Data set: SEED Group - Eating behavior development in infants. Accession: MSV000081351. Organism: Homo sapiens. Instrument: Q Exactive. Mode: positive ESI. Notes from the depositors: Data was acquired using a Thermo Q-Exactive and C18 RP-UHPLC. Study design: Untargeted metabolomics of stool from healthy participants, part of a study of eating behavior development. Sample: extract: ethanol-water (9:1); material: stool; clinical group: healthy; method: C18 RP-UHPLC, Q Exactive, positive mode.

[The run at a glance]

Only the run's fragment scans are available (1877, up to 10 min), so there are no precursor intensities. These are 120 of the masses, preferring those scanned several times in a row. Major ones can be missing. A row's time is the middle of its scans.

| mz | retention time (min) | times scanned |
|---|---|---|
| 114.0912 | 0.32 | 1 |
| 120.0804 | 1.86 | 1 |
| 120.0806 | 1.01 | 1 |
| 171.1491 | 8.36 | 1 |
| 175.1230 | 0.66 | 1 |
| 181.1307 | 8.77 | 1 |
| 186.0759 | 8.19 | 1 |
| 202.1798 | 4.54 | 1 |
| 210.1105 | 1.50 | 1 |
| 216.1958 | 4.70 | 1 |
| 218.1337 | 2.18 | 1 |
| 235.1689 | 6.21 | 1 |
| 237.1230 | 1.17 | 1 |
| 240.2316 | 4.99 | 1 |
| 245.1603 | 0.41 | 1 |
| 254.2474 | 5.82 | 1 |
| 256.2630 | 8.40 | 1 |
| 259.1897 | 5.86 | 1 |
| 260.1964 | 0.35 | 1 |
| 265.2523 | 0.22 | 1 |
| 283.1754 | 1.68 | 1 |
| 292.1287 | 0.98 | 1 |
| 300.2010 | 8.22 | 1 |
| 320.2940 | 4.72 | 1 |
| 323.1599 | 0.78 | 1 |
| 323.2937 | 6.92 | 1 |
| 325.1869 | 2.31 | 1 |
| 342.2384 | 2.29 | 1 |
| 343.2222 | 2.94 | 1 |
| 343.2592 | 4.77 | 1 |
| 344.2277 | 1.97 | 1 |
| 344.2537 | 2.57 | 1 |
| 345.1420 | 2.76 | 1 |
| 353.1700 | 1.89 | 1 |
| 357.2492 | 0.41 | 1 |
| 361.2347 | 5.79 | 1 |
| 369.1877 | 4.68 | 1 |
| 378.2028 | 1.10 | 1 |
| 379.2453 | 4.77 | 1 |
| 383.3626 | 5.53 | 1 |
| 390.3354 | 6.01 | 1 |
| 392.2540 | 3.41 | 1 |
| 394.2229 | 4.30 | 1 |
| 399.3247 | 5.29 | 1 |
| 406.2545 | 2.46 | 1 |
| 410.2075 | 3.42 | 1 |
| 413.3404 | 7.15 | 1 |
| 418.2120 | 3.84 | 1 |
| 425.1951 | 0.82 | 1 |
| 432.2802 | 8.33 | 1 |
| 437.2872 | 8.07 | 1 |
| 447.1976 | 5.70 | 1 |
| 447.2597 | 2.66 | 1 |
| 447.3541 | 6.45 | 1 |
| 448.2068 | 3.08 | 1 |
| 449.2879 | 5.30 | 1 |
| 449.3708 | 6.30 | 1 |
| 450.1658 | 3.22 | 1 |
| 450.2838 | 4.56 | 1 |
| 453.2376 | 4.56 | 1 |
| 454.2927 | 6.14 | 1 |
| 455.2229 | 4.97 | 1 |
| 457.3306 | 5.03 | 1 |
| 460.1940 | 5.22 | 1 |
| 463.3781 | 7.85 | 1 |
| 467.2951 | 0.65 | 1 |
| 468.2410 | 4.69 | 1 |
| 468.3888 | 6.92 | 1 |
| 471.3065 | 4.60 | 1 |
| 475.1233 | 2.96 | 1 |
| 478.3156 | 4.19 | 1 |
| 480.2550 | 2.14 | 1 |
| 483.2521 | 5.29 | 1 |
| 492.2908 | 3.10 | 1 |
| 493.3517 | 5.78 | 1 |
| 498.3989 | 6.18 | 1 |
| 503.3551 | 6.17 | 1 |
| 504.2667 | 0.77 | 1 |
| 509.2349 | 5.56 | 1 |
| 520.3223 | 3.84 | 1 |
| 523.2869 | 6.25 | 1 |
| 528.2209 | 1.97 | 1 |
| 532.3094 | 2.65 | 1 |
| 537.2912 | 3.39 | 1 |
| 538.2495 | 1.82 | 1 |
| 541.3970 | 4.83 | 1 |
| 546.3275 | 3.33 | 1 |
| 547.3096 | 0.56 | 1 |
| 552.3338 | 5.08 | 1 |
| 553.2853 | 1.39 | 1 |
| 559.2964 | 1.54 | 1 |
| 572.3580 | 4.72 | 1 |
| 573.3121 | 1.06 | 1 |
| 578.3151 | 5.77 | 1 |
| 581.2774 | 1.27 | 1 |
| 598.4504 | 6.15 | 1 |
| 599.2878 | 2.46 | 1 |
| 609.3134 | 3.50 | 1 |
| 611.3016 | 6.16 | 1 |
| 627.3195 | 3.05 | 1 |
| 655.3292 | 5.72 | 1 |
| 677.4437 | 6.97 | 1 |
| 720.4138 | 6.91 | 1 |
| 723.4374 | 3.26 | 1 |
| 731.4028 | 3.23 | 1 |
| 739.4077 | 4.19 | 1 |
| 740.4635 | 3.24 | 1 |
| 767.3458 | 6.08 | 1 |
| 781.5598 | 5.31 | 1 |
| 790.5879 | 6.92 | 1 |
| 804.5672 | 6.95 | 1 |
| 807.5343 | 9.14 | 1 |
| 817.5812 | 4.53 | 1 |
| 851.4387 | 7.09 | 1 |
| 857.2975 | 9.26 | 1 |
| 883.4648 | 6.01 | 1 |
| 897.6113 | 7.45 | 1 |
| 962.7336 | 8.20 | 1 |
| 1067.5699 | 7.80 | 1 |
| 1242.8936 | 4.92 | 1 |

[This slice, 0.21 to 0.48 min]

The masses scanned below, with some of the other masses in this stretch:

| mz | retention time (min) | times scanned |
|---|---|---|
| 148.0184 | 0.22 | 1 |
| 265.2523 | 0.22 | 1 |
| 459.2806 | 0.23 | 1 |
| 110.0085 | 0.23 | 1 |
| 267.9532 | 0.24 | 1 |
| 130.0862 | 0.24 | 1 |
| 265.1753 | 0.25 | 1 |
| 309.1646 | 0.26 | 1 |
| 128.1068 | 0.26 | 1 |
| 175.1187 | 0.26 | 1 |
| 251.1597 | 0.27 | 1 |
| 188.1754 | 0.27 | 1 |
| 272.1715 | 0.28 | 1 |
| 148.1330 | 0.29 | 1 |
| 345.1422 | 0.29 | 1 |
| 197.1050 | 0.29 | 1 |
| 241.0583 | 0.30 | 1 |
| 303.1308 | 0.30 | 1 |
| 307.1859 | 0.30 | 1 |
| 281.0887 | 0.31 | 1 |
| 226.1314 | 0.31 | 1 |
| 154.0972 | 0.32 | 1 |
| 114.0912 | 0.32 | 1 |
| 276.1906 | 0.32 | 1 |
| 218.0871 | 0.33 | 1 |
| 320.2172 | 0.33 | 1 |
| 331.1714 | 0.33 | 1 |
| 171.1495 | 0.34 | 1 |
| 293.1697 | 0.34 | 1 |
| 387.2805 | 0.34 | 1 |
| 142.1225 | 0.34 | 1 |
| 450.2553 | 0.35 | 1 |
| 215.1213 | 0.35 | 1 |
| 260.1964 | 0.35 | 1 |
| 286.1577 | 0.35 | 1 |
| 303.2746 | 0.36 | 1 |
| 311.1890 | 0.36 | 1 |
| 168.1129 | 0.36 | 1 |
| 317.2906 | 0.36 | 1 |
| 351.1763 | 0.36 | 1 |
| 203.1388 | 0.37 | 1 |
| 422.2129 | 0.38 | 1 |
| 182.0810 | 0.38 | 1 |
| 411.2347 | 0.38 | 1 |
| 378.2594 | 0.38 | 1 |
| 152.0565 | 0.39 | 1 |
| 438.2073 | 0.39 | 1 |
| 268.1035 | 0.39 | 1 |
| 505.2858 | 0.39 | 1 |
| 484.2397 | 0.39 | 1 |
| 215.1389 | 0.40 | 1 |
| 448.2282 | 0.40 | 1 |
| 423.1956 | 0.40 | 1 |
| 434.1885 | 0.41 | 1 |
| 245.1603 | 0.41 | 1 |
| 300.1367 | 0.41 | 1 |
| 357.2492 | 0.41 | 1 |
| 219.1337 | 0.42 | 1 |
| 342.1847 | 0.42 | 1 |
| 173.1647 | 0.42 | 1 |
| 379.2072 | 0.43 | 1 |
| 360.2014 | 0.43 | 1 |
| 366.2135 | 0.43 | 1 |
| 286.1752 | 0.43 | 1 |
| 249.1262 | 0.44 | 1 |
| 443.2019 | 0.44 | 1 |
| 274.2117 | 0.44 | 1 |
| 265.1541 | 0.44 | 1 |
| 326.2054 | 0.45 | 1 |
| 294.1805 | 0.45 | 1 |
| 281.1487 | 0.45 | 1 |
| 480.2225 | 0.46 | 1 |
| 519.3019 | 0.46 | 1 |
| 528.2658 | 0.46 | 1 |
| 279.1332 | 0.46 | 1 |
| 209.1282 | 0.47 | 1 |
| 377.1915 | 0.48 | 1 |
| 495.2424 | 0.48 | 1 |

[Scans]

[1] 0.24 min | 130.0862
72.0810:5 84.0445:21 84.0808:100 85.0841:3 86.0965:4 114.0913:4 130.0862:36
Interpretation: Fragments: 84.0808 C5H10N+, 84.0445 C4H6NO+. Composition C6H12NO2+; not identified further. Likely class: Carboxylic acids and derivatives.

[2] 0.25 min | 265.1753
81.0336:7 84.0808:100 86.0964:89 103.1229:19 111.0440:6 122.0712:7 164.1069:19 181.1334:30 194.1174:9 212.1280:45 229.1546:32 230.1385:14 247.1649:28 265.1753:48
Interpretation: Peaks explained: 86.0964 C5H12N+, 84.0808 C5H10N+. Likely formula C11H24N2O5 ([M+H]+, ion C11H25N2O5+). Likely class: Organooxygen compounds.
Candidates for C11H24N2O5 [M+H]+, with the chance of each:
NCCCCCNCC(=O)C(O)C(O)C(O)CO (in silico) 13%
NCCCCCNC(C=O)C(O)C(O)C(O)CO (in silico) 3%
not listed 84%

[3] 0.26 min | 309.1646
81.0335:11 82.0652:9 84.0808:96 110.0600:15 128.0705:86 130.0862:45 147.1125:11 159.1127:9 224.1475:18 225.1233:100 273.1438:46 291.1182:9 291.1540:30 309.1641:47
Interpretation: Fragment formulas: 225.1233 C11H17N2O3+, 128.0705 C6H10NO2+, 84.0808 C5H10N+. Level 3: C12H24N2O7 | [M+H]+ | fructosyl-lysine or isomer | NC(CCCCNCC(=O)C(O)C(O)C(O)CO)C(=O)O. (Organic acids and derivatives / Carboxylic acids and derivatives)

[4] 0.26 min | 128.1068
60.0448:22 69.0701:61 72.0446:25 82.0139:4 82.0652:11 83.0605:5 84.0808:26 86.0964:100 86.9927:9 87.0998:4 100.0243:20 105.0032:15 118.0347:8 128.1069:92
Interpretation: Fragments: 86.0964 C5H12N+, 84.0808 C5H10N+, 69.0701 C5H9+. Composition C7H14NO+; not identified further.

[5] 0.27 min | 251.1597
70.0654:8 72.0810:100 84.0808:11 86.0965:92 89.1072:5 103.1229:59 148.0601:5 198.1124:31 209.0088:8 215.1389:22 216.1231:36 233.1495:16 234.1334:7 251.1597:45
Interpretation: Fragments: 216.1231 C10H18NO4+, 215.1389 C10H19N2O3+, 198.1124 C10H16NO3+, 103.1229 C5H15N2+, 86.0965 C5H12N+, 72.0810 C4H10N+. Likely formula C10H22N2O5 ([M+H]+, ion C10H23N2O5+). Likely class: Organooxygen compounds.
Candidates for C10H22N2O5 [M+H]+, with the chance of each:
NCCCCNCC(=O)C(O)C(O)C(O)CO (in silico) 5%
NCCCCNC1C(O)OC(CO)C(O)C1O (in silico) 4%
NCCCCNCC1(O)OC(CO)C(O)C1O (in silico) 4%
NCCCCNC(C=O)C(O)C(O)C(O)CO (in silico) 3%
not listed 84%

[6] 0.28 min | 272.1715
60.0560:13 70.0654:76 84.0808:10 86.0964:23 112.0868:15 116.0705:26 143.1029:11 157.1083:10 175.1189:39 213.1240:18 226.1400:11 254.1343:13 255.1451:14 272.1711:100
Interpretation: Assigned ions: 175.1189 C6H15N4O2+, 116.0705 C5H10NO2+, 86.0964 C5H12N+, 70.0654 C4H8N+. Likely formula C11H21N5O3 ([M+H]+, ion C11H22N5O3+). Likely class: Carboxylic acids and derivatives.
Candidates for C11H21N5O3 [M+H]+, with the chance of each:
NC(N)=NCCCC(N)C(=O)N1CCCC1C(=O)O 26%
Prolylarginine, N=C(N)NCCCC(NC(=O)C1CCCN1)C(=O)O 11%
not listed 63%

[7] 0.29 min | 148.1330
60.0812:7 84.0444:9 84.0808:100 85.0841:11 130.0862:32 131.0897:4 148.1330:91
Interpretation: Fragment formulas: 84.0808 C5H10N+, 60.0812 C3H10N+. Composition C7H18NO2+; not identified further.
Candidates for C7H18NO2 [M]+, with the chance of each:
2,2-dimethoxyethyl(trimethyl)azanium, COC(C[N+](C)(C)C)OC 10%
2,4-dihydroxybutyl(trimethyl)azanium, C[N+](C)(C)CC(O)CCO 9%
2-(2-hydroxyethoxy)ethyl-trimethylazanium, C[N+](C)(C)CCOCCO 5%
CC(O)C(O)C[N+](C)(C)C (in silico) 4%
not listed 72%

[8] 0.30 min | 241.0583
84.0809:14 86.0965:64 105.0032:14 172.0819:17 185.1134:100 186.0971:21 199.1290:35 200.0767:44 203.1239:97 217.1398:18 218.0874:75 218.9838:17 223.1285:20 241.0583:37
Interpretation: Low-mass fragments fit 86.0965 C5H12N+, 84.0809 C5H10N+. Possible markers: 86.0965 (leucine or isoleucine immonium).

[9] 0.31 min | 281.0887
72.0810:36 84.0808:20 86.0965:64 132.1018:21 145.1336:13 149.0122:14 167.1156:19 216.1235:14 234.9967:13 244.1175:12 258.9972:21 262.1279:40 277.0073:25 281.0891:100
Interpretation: Low-mass fragments fit 145.1336 C7H17N2O+, 132.1018 C6H14NO2+, 86.0965 C5H12N+, 84.0808 C5H10N+, 72.0810 C4H10N+. Possible markers: 86.0965 (leucine or isoleucine immonium), 84.0808 (lysine or pipecolate immonium).

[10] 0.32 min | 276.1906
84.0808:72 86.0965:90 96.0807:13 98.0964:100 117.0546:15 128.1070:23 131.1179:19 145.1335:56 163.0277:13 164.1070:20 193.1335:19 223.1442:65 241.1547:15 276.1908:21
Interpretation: Assigned product ions: 98.0964 C6H12N+, 86.0965 C5H12N+, 84.0808 C5H10N+. Ion formula probably C12H26N3O4+.

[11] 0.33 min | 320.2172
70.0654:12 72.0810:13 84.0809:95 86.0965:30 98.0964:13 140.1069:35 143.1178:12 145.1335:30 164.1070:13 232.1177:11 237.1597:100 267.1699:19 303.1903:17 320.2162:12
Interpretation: Fragments: 237.1597 C13H21N2O2+, 140.1069 C8H14NO+, 84.0809 C5H10N+. Ion formula probably C14H30N3O5+.

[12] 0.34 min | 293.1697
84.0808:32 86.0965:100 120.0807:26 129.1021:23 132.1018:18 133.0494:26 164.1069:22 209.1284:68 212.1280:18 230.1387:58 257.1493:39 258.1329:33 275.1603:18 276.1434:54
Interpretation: Assigned ions: 230.1387 C11H20NO4+, 209.1284 C11H17N2O2+, 86.0965 C5H12N+. Likely formula C12H24N2O6 ([M+H]+, ion C12H25N2O6+). Likely class: Carboxylic acids and derivatives.

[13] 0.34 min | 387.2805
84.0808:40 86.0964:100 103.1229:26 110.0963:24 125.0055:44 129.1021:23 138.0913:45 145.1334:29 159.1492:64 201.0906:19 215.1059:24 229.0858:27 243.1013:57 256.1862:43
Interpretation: Low-mass fragments fit 159.1492 C8H19N2O+, 145.1334 C7H17N2O+, 138.0913 C8H12NO+, 86.0964 C5H12N+, 84.0808 C5H10N+. Possible markers: 86.0964 (leucine or isoleucine immonium), 84.0808 (lysine or pipecolate immonium).

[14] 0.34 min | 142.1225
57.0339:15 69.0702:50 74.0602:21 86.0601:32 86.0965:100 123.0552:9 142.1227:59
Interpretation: Peaks explained: 86.0965 C5H12N+, 86.0601 C4H8NO+, 69.0702 C5H9+. Composition C8H16NO+; not identified further.

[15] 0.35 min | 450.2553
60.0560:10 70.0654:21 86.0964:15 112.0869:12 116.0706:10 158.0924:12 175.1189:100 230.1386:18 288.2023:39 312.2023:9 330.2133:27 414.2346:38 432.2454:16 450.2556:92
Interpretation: Fragment formulas: 414.2346 C18H32N5O6+, 330.2133 C14H28N5O4+, 288.2023 C12H26N5O3+, 175.1189 C6H15N4O2+. Likely formula C18H35N5O8 ([M+H]+, ion C18H36N5O8+). Likely class: Carboxylic acids and derivatives.

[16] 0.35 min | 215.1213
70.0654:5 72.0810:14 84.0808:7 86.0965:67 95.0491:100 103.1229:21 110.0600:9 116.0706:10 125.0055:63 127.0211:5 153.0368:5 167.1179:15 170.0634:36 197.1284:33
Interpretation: Assigned ions: 95.0491 C6H7O+, 86.0965 C5H12N+. Likely formula C10H18N2OS ([M+H]+, ion C10H19N2OS+).
Candidates for C10H18N2OS [M+H]+, with the chance of each:
CN(C)Cc1ccc(CSCCN)o1 43%
not listed 57%

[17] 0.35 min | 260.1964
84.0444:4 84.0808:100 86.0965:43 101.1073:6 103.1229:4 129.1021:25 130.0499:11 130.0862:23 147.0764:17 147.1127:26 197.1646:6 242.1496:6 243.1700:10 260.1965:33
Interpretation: Peaks explained: 147.1127 C6H15N2O2+, 147.0764 C5H11N2O3+, 130.0862 C6H12NO2+, 129.1021 C6H13N2O+, 86.0965 C5H12N+, 84.0808 C5H10N+. Composition C12H26N3O3+; not identified further. Likely class: Carboxylic acids and derivatives.

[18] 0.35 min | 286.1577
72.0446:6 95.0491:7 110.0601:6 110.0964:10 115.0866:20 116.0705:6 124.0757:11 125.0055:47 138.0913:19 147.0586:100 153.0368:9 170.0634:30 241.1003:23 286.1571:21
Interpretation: Likely formula C13H23N3O2S ([M+H]+, ion C13H24N3O2S+).
Candidates for C13H23N3O2S [M+H]+, with the chance of each:
CNC(C=O)NCCSCc1ccc(CN(C)C)o1 8%
CN(C)Cc1ccc(CSCCNC(=O)N(C)C)o1 (in silico) 6%
not listed 86%

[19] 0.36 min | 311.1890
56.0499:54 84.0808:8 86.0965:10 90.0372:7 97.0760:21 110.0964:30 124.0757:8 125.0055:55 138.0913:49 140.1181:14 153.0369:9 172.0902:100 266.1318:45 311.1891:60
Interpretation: Tentative formulas, best first: C15H27N4OS+ 0.25. Losses from the precursor: C2H7N to 266.1318. Low-mass fragments fit 140.1181 C7H14N3+, 138.0913 C8H12NO+, 110.0964 C7H12N+, 97.0760 C5H9N2+, 56.0499 C3H6N+.

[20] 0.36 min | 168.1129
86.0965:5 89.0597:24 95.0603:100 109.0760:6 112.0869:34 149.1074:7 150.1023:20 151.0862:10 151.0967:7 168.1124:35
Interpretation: Fragments: 151.0862 C8H11N2O+, 150.1023 C8H12N3+, 112.0869 C5H10N3+, 95.0603 C5H7N2+. Likely formula C8H13N3O ([M+H]+, ion C8H14N3O+). Likely class: Azoles.
Candidates for C8H13N3O [M+H]+, with the chance of each:
N-[2-(1H-imidazol-5-yl)ethyl]propanamide, CCC(=O)NCCc1cnc[nH]1 (in silico) 9%
CC(=O)N(C)CCc1c[nH]cn1 (in silico) 4%
not listed 87%

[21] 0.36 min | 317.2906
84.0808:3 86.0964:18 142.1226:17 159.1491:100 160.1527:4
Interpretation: Composition C16H37N4O2+; not identified further.

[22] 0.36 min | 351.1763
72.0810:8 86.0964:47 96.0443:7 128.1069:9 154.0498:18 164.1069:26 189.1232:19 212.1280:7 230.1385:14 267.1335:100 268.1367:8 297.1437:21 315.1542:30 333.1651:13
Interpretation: Fragments: 315.1542 C14H23N2O6+, 267.1335 C13H19N2O4+, 86.0964 C5H12N+. Likely formula C14H26N2O8 ([M+H]+, ion C14H27N2O8+).
Candidates for C14H26N2O8 [M+H]+, with the chance of each:
CC(C)CC(NCC(=O)C(O)C(O)C(O)CO)C(=O)NCC(=O)O (in silico) 10%
CC(C)CC(NC(C=O)C(O)C(O)C(O)CO)C(=O)NCC(=O)O (in silico) 3%
not listed 87%

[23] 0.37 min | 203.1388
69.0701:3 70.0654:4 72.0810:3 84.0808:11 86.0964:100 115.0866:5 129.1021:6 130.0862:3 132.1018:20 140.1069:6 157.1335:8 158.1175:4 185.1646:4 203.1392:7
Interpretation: Assigned product ions: 132.1018 C6H14NO2+, 86.0964 C5H12N+, 84.0808 C5H10N+. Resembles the [M+H]+ spectrum of Gly-Ile (CCC(C)C(NC(=O)CN)C(=O)O, m/z 189.1234); the precursor differs by +CH2. Formula C9H18N2O3, [M+H]+. The formula is firmer than the structure.

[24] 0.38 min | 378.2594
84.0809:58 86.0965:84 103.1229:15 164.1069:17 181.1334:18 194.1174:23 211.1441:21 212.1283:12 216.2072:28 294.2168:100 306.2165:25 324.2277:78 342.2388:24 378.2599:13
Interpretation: Likely formula C17H35N3O6 ([M+H]+, ion C17H36N3O6+). A better scan would help confirm this.

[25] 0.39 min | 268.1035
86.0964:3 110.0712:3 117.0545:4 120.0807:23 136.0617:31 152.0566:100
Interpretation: Peaks explained: 152.0566 C5H6N5O+, 136.0617 C5H6N5+, 120.0807 C8H10N+. Likely formula C10H13N5O4 ([M+H]+, ion C10H14N5O4+). Likely class: Purine nucleosides.
Candidates for C10H13N5O4 [M+H]+, with the chance of each:
2'-Deoxyguanosine, N=c1nc(O)c2ncn(C3CC(O)C(CO)O3)c2[nH]1 21%
O=c1[nH]c(NC2CC(O)C(CO)O2)nc2nc[nH]c12 4%
not listed 75%

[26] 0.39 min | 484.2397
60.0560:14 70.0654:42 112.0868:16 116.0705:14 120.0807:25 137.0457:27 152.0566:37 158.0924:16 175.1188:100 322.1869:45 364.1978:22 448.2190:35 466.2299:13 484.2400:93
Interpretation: Peaks explained: 448.2190 C21H30N5O6+, 175.1188 C6H15N4O2+, 152.0566 C5H6N5O+, 70.0654 C4H8N+. Likely formula C21H33N5O8 ([M+H]+, ion C21H34N5O8+). Likely class: Carboxylic acids and derivatives.

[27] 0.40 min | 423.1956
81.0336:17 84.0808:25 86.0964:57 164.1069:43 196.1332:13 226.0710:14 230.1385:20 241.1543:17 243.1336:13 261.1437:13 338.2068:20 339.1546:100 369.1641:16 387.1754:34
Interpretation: Fragments: 387.1754 C17H27N2O8+, 339.1546 C16H23N2O6+, 164.1069 C10H14NO+, 86.0964 C5H12N+. Likely formula C17H30N2O10 ([M+H]+, ion C17H31N2O10+). Likely class: Carboxylic acids and derivatives.
Candidates for C17H30N2O10 [M+H]+, with the chance of each:
N-Fructosyl isoleucylglutamate, CCC(C)C(NCC1(O)OCC(O)C(O)C1O)C(=O)NC(CCC(=O)O)C(=O)O 14%
CC(C)CC(NCC(=O)C(O)C(O)C(O)CO)C(=O)NC(CCC(=O)O)C(=O)O (in silico) 10%
not listed 76%

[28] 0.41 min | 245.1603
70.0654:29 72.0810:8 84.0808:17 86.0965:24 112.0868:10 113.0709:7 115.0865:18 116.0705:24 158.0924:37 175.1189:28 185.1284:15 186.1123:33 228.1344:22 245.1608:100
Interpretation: Fragments: 186.1123 C9H16NO3+, 158.0924 C6H12N3O2+, 70.0654 C4H8N+. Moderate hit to C4:0 N-Acyl Arginine, CCCC(=O)NC(CCCN=C(N)N)C(=O)O; C10H20N4O3 as [M+H]+. The formula is firmer than the structure.

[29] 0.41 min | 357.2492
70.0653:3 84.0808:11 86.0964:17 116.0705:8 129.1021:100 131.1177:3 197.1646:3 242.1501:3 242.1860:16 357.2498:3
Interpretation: Assigned product ions: 242.1860 C12H24N3O2+, 129.1021 C6H13N2O+, 116.0705 C5H10NO2+, 86.0964 C5H12N+, 84.0808 C5H10N+. [M+H]+ of C17H32N4O4; a weak lead is Lys-Leu-Pro, CC(C)CC(NC(=O)C(N)CCCCN)C(=O)N1CCCC1C(=O)O or something close to it.
Candidates for C17H32N4O4 [M+H]+, with the chance of each:
Lys-Leu-Pro, CC(C)CC(NC(=O)C(N)CCCCN)C(=O)N1CCCC1C(=O)O 11%
Lys-Ile-Pro, CCC(C)C(NC(=O)C(N)CCCCN)C(=O)N1CCCC1C(=O)O 11%
not listed 78%

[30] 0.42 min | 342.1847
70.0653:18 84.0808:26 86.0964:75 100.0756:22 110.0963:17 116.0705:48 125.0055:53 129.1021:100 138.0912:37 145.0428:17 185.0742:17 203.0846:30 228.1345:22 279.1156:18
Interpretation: Tentative formulas, best first: C16H28N3O3S+ 0.70. The first would be C16H27N3O3S as [M+H]+. Under C16H28N3O3S+: peaks explained: 129.1021 C6H13N2O+, 86.0964 C5H12N+.

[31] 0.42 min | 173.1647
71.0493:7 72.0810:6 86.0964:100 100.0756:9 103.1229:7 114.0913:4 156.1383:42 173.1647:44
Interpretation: Likely formula C9H20N2O ([M+H]+, ion C9H21N2O+).
Candidates for C9H20N2O [M+H]+, with the chance of each:
N-(5-aminopentyl)butanamide, CCCC(=O)NCCCCCN (in silico) 11%
N-(5-aminopentyl)-2-methylpropanamide, CC(C)C(=O)NCCCCCN 5%
not listed 84%

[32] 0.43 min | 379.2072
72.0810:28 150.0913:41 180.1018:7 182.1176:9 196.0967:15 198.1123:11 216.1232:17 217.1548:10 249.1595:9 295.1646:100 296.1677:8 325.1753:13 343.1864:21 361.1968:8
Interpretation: Assigned ions: 343.1864 C16H27N2O6+, 295.1646 C15H23N2O4+, 150.0913 C9H12NO+, 72.0810 C4H10N+. Likely formula C16H30N2O8 ([M+H]+, ion C16H31N2O8+). Likely class: Carboxylic acids and derivatives.
Candidates for C16H30N2O8 [M+H]+, with the chance of each:
CC(C)C(NC(=O)C(NCC(=O)C(O)C(O)C(O)CO)C(C)C)C(=O)O (in silico) 12%
CC(C)C(NC(=O)C(NCC1(O)OC(CO)C(O)C1O)C(C)C)C(=O)O (in silico) 4%
not listed 84%

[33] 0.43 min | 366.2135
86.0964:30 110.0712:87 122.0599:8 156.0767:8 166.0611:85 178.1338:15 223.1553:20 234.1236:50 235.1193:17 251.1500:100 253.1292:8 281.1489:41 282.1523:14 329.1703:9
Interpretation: Peaks explained: 281.1489 C14H21N2O4+, 251.1500 C12H19N4O2+, 234.1236 C12H16N3O2+, 166.0611 C7H8N3O2+, 110.0712 C5H8N3+, 86.0964 C5H12N+. [M+H]+ of C17H27N5O4; a weak lead is CC(C)CC(N)C(=O)NC(Cc1cnc[nH]1)C(=O)N1CCCC1C(=O)O or something close to it.
Candidates for C17H27N5O4 [M+H]+, with the chance of each:
CC(C)CC(N)C(=O)NC(Cc1cnc[nH]1)C(=O)N1CCCC1C(=O)O 39%
CCC(C)C(N)C(=O)NC(Cc1cnc[nH]1)C(=O)N1CCCC1C(=O)O 17%
not listed 44%

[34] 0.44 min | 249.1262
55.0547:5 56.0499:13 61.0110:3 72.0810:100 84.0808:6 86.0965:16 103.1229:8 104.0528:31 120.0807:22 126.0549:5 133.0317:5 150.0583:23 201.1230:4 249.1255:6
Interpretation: Characteristic ions: 72.0810 valine immonium. [M+H]+ of C10H20N2O3S; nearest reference CSCCC(NC(=O)C(N)C(C)C)C(=O)O, or a close isomer.

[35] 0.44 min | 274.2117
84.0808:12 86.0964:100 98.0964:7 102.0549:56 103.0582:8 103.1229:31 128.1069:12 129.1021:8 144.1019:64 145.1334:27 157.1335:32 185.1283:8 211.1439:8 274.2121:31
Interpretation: Assigned ions: 144.1019 C7H14NO2+, 102.0549 C4H8NO2+, 86.0964 C5H12N+. Likely formula C13H27N3O3 ([M+H]+, ion C13H28N3O3+).

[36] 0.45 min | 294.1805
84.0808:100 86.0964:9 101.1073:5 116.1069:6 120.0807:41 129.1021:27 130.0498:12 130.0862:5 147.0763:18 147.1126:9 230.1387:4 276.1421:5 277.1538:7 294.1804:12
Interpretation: Fragment formulas: 120.0807 C8H10N+, 84.0808 C5H10N+. Level 3: related to the [M+H]+ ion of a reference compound, NCCCCC(NC(=O)Cc1ccccc1)C(=O)O, with +CH3N (+29.0265 Da). Likely C15H23N3O3, observed as [M+H]+. The formula is firmer than the structure.

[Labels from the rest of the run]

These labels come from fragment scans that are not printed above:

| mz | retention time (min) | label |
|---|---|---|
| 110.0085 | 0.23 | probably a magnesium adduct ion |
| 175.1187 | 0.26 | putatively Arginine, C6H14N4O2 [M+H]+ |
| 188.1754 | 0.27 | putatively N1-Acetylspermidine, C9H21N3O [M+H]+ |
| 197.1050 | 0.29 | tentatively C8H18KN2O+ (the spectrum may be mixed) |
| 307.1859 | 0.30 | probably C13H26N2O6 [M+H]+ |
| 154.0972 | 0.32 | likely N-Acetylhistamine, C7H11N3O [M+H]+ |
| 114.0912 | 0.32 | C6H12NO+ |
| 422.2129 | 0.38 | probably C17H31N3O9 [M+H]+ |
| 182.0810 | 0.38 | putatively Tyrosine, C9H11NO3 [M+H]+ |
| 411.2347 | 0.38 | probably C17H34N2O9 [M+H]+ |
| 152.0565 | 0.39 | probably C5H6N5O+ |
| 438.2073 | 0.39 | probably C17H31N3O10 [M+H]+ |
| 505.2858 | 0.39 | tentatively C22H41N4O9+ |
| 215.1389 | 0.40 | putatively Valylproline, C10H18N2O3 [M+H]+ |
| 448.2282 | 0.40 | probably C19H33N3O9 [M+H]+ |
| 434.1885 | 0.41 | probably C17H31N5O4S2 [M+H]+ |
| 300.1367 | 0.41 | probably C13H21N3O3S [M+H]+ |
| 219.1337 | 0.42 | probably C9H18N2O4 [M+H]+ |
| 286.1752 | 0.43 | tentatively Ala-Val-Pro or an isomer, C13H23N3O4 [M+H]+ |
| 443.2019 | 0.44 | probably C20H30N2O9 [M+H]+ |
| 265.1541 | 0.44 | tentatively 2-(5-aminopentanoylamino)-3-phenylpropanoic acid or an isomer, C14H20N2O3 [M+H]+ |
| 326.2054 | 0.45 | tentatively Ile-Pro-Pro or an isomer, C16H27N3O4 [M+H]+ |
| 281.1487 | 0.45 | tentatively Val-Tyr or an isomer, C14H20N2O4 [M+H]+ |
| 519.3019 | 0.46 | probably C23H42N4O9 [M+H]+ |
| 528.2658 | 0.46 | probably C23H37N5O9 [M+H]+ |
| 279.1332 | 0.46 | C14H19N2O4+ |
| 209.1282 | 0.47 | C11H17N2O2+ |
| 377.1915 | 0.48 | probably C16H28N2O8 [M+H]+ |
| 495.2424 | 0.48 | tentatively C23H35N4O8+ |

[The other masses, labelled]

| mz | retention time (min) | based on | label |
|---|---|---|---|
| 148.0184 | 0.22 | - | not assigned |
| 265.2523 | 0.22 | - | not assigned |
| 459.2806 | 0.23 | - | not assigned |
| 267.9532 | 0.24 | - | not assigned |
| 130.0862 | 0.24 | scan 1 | C6H12NO2+ |
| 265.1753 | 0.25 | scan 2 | probably C11H24N2O5 [M+H]+ |
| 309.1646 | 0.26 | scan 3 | tentatively fructosyl-lysine or an isomer, C12H24N2O7 [M+H]+ |
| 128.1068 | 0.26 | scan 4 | C7H14NO+ |
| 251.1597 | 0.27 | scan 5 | probably C10H22N2O5 [M+H]+ |
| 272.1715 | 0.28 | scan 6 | probably C11H21N5O3 [M+H]+ |
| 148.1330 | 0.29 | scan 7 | C7H18NO2+ |
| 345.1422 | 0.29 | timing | probably [M+K]+ of the molecule that gives 307.1859 (C13H26N2O6) |
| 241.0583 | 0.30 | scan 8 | not assigned |
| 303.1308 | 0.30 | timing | probably [M+K]+ of the molecule that gives 265.1753 (C11H24N2O5) |
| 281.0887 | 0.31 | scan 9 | not assigned |
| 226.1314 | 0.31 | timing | probably [M+K]+ of the molecule that gives 188.1754 (putatively N1-Acetylspermidine) |
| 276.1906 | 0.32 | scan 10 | tentatively C12H26N3O4+ |
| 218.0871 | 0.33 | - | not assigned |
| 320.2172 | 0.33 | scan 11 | tentatively C14H30N3O5+ |
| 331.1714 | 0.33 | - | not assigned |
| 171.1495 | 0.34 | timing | probably [M+H-NH3]+ of the molecule that gives 188.1754 (putatively N1-Acetylspermidine) |
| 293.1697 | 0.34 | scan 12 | probably C12H24N2O6 [M+H]+ |
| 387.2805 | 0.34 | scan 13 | not assigned |
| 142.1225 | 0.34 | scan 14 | C8H16NO+ |
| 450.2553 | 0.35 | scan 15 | probably C18H35N5O8 [M+H]+ |
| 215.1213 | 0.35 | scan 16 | probably C10H18N2OS [M+H]+ |
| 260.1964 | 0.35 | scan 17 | C12H26N3O3+ |
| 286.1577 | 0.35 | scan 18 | probably C13H23N3O2S [M+H]+ |
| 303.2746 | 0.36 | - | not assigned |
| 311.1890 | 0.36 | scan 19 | not assigned |
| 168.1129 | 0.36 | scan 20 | probably C8H13N3O [M+H]+ |
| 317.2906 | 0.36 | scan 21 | C16H37N4O2+ |
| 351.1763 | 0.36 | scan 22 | probably C14H26N2O8 [M+H]+ |
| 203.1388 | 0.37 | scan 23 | probably C9H18N2O3 [M+H]+ |
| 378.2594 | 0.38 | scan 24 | probably C17H35N3O6 [M+H]+ |
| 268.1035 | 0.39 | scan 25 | probably C10H13N5O4 [M+H]+ |
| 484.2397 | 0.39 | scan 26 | probably C21H33N5O8 [M+H]+ |
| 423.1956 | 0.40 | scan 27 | probably C17H30N2O10 [M+H]+ |
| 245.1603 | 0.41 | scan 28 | tentatively C4:0 N-Acyl Arginine or an isomer, C10H20N4O3 [M+H]+ |
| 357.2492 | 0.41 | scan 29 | tentatively Lys-Leu-Pro or an isomer, C17H32N4O4 [M+H]+ |
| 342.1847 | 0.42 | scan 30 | not assigned |
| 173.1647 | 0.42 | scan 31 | probably C9H20N2O [M+H]+ |
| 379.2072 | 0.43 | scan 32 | probably C16H30N2O8 [M+H]+ |
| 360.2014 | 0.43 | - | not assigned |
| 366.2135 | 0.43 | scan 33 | tentatively CC(C)CC(N)C(=O)NC(Cc1cnc[nH]1)C(=O)N1CCCC1C(=O)O or an isomer, C17H27N5O4 [M+H]+ |
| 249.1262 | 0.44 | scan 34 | tentatively CSCCC(NC(=O)C(N)C(C)C)C(=O)O or an isomer, C10H20N2O3S [M+H]+ |
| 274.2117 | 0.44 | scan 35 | probably C13H27N3O3 [M+H]+ |
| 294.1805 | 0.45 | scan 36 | probably C15H23N3O3 [M+H]+ |
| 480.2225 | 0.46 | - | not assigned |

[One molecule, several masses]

- At 0.25 min, 2 masses probably come from one molecule, C11H24N2O5: 265.1753 [M+H]+ and 303.1308 [M+K]+.
- At 0.27 min, 3 masses probably come from one molecule, putatively N1-Acetylspermidine (C9H21N3O): 188.1754 [M+H]+, 226.1314 [M+K]+ and 171.1495 [M+H-NH3]+.
- At 0.30 min, 2 masses probably come from one molecule, C13H26N2O6: 307.1859 [M+H]+ and 345.1422 [M+K]+.